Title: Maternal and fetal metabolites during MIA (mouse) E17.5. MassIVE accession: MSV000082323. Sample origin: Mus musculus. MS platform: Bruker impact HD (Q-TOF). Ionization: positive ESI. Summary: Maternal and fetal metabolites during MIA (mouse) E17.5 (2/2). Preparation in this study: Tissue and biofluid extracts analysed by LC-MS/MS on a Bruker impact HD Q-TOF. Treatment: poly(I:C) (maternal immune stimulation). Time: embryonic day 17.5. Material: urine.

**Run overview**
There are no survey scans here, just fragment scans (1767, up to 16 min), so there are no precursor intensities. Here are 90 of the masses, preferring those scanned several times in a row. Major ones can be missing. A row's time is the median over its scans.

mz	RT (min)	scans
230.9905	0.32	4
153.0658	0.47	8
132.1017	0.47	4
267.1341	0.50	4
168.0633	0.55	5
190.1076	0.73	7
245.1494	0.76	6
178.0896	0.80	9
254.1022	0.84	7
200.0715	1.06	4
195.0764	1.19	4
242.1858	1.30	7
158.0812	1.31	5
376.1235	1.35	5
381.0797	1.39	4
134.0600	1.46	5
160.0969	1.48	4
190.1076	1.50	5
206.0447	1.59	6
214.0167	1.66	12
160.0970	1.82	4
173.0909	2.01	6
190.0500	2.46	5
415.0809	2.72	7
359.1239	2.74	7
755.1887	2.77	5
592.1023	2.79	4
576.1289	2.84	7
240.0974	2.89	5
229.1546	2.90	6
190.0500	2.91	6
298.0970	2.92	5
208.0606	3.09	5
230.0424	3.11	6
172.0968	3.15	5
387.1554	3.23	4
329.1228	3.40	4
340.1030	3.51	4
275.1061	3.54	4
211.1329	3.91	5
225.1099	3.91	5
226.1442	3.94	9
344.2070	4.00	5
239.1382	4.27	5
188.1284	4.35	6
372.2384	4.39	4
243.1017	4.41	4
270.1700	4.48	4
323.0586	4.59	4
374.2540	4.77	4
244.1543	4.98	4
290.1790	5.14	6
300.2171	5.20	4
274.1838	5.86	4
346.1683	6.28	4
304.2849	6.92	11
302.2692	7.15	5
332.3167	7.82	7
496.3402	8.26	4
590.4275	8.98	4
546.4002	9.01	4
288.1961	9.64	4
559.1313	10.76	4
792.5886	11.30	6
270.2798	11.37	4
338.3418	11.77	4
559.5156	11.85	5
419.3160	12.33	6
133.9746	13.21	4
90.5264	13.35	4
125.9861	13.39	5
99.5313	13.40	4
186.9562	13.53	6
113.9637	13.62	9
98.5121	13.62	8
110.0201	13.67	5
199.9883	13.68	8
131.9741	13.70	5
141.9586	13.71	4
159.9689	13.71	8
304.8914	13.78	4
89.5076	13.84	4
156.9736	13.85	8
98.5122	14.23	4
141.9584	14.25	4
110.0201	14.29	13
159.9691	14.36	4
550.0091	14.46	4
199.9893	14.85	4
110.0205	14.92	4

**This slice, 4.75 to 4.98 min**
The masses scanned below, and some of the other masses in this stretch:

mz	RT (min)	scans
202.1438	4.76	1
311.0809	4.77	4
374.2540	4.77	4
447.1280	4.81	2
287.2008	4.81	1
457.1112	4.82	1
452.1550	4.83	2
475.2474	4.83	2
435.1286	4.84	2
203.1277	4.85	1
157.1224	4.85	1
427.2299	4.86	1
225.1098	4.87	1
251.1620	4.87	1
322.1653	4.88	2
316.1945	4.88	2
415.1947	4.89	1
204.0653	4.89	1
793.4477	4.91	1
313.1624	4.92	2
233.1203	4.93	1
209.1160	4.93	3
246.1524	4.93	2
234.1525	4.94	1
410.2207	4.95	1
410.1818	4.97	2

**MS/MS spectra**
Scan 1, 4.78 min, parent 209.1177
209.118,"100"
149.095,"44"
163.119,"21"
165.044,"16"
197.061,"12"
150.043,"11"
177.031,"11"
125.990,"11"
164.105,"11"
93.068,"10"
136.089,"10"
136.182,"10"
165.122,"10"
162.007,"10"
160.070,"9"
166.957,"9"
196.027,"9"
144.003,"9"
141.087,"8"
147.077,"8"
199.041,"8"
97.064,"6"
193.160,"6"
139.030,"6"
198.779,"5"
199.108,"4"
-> Ion formula probably C12H17O3+.

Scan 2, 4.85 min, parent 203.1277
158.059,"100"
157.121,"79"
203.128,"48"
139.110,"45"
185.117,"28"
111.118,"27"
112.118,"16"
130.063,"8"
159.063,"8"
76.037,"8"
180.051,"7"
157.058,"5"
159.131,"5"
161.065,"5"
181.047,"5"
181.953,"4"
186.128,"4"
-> The ion is C10H19O4+. A better scan would help confirm this.

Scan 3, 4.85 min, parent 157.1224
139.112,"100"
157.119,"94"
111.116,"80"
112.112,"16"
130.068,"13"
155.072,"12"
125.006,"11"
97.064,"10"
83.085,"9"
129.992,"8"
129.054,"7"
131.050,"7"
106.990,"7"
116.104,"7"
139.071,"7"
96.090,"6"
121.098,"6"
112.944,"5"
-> Mass differences fit H2O to 139.112, CH2O2 to 111.116. Fragments with one fitting formula: 112.112 C7H14N+, 111.116 C8H15+, 83.085 C6H11+.

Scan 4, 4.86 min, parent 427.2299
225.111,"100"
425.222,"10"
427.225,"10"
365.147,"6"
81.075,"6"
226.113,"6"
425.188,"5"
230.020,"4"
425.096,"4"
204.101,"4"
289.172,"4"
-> Ion formula probably C20H36NaO8+. Confidence 0.57.

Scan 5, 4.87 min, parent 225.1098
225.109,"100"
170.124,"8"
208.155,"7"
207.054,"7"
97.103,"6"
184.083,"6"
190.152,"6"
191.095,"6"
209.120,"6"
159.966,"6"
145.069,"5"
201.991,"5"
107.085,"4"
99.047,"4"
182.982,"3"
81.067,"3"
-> The ion is C10H18NaO4+. Another ion of the same compound would help confirm this.

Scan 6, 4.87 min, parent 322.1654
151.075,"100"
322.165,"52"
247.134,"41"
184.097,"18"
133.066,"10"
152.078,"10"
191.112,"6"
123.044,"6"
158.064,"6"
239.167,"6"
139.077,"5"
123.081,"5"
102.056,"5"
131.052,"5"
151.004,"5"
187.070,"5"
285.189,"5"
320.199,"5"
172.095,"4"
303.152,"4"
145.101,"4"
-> Ion C17H24NO5+, likely [M+H]+ of C17H23NO5; structure open. Confidence 0.78.
Peak assignments: 102.056 C4H8NO2+; 123.044 C7H7O2+; 123.081 C8H11O+; 133.066 C9H9O+; 145.101 C11H13+; 151.075 C9H11O2+; 184.097 C9H14NO3+; 247.134 C15H19O3+ (C2H5NO2 lost); 322.165 C17H24NO5+ precursor

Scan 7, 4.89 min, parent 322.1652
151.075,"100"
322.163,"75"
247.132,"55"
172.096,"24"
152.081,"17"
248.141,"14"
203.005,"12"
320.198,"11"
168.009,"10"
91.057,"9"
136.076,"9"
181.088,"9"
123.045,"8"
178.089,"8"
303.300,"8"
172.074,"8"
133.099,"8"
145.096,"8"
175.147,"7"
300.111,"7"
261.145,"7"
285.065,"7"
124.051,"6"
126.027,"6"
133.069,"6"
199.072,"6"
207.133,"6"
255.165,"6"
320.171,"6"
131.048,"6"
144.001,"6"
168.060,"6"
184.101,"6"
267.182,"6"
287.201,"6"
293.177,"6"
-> Ion C17H24NO5+, likely [M+H]+ of C17H23NO5; structure open. Confidence 0.79.
Peak assignments: 123.045 C7H7O2+; 131.048 C9H7O+; 136.076 C8H10NO+; 151.075 C9H11O2+; 172.096 C8H14NO3+; 175.147 C13H19+; 247.132 C15H19O3+ (C2H5NO2 lost); 322.163 C17H24NO5+ precursor

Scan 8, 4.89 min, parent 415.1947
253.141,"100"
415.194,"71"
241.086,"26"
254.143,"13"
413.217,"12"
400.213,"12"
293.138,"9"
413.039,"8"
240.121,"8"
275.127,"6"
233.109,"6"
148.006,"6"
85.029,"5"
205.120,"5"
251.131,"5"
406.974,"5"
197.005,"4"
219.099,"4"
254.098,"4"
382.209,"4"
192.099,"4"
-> Mass differences fit C6H10O5 to 253.141. Fragments with one fitting formula: 85.029 C4H5O2+.

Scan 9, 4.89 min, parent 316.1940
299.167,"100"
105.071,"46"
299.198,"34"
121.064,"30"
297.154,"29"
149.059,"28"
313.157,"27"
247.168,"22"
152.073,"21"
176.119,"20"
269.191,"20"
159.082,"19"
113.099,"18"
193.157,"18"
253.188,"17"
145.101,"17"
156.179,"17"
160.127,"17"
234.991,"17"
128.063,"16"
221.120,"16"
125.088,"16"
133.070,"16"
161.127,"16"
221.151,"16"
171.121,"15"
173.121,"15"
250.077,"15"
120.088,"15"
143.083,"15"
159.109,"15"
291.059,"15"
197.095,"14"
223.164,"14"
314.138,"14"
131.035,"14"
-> Mass differences fit NH3 to 299.167. Fragments with one fitting formula: 105.071 C8H9+.

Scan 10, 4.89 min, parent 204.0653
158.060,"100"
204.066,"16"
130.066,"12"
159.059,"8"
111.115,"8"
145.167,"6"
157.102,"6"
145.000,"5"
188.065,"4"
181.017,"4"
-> The ion is C11H10NO3+. Confidence 0.90.
Peak assignments: 130.066 C9H8N+ (C2H2O3 lost); 158.060 C10H8NO+ (CH2O2 lost); 204.066 C11H10NO3+ precursor

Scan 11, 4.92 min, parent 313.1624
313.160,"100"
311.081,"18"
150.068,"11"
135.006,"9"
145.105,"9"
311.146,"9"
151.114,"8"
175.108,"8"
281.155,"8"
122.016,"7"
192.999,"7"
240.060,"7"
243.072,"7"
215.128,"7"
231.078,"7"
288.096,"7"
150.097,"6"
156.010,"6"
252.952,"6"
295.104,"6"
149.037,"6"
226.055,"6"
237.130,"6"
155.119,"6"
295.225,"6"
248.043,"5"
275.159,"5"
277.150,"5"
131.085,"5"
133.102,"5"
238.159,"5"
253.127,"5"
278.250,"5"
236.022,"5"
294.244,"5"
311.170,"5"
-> Fragments with one fitting formula: 155.119 C8H15N2O+, 133.102 C10H13+, 131.085 C10H11+.

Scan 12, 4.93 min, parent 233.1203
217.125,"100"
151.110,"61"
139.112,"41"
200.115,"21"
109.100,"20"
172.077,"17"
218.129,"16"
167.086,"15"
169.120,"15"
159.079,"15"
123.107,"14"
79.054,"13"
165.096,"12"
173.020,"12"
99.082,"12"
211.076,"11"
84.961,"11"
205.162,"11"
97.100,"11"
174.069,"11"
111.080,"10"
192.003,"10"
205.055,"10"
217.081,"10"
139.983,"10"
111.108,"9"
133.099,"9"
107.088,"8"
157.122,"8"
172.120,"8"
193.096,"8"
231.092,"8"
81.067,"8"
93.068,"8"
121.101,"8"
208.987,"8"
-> Fragments with one fitting formula: 97.100 C7H13+.

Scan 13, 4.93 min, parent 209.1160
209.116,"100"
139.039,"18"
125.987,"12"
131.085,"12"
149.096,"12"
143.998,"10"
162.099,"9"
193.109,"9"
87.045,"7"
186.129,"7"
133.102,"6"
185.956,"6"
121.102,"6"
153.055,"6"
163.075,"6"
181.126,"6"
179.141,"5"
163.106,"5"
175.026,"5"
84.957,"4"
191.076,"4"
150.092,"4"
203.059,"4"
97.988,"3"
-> Ion formula probably C12H17O3+. A better scan would help confirm this.

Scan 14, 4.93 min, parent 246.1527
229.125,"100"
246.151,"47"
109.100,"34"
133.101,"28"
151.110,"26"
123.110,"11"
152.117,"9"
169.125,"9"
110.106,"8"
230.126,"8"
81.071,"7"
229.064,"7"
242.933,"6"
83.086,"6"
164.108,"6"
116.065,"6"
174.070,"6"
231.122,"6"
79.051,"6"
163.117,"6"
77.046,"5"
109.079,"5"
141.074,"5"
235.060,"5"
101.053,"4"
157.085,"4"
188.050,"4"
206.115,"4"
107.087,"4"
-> Ion formula probably C12H24NO2S+. Confidence 0.59.
Peak assignments: 81.071 C6H9+; 83.086 C6H11+; 107.087 C8H11+; 109.100 C8H13+; 133.101 C10H13+; 141.074 C8H13S+; 164.108 C10H14NO+; 229.125 C12H21O2S+ (NH3 lost); 246.151 C12H24NO2S+ precursor

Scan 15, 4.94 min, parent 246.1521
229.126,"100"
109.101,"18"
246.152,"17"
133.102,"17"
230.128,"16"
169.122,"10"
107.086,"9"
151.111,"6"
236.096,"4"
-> Ion formula probably C12H24NO2S+. Confidence 0.59.
Peak assignments: 107.086 C8H11+; 109.101 C8H13+; 133.102 C10H13+; 151.111 C10H15O+; 169.122 C10H17O2+ (C2H7NS lost); 229.126 C12H21O2S+ (NH3 lost); 246.152 C12H24NO2S+ precursor

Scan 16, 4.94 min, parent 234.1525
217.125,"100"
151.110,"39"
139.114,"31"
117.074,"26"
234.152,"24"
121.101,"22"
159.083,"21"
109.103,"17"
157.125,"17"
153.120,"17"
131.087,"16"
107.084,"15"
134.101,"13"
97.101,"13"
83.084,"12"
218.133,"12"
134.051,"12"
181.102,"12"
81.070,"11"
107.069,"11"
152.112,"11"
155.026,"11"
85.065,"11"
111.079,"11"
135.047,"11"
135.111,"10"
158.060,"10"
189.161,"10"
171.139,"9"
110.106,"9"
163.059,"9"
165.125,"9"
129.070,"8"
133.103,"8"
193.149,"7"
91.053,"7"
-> Mass differences fit NH3 to 217.125. Fragments with one fitting formula: 97.101 C7H13+, 83.084 C6H11+.

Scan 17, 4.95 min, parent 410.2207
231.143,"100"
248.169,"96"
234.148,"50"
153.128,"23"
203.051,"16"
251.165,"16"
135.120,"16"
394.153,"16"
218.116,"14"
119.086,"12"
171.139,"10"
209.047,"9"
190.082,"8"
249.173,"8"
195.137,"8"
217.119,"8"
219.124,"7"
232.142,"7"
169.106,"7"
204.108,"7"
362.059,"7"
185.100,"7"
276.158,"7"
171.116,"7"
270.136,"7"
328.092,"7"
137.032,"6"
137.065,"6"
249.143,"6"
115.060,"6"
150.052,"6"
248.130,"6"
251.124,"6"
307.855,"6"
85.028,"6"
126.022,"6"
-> Mass differences fit C6H10O5 to 248.169. Fragments with one fitting formula: 119.086 C9H11+, 85.028 C4H5O2+.

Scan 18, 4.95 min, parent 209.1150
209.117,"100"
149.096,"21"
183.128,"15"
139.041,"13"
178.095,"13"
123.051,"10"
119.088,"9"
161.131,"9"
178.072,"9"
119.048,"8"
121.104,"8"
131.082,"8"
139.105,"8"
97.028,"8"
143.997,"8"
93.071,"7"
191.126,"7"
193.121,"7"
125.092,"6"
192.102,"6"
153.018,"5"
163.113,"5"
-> Mass differences fit CH5N to 178.072.

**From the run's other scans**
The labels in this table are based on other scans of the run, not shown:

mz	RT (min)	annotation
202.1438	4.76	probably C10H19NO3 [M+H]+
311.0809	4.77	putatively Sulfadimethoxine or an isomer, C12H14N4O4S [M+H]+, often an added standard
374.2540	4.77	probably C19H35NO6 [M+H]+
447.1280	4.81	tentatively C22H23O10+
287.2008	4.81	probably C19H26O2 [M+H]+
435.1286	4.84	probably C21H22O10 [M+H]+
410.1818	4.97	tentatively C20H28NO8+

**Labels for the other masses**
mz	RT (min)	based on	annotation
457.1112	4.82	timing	probably [M+Na]+ of the molecule that gives 435.1286 (C21H22O10)
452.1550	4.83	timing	probably [M+NH4]+ of the molecule that gives 435.1286 (C21H22O10)
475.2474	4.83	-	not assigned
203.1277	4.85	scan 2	probably C10H19O4+
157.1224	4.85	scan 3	not assigned
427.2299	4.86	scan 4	tentatively C20H36NaO8+
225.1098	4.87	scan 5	probably C10H18NaO4+
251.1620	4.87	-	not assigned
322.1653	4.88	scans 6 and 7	probably C17H23NO5 [M+H]+
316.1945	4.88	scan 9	not assigned
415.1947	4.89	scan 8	not assigned
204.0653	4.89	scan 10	C11H10NO3+
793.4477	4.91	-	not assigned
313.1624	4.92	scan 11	not assigned
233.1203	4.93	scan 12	not assigned
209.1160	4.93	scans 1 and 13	tentatively C12H17O3+
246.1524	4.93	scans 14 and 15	tentatively C12H24NO2S+
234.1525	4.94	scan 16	not assigned
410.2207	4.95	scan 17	not assigned

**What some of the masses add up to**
- At 4.84 min, 3 masses probably come from one molecule, C21H22O10: 435.1286 [M+H]+, 457.1112 [M+Na]+ and 452.1550 [M+NH4]+.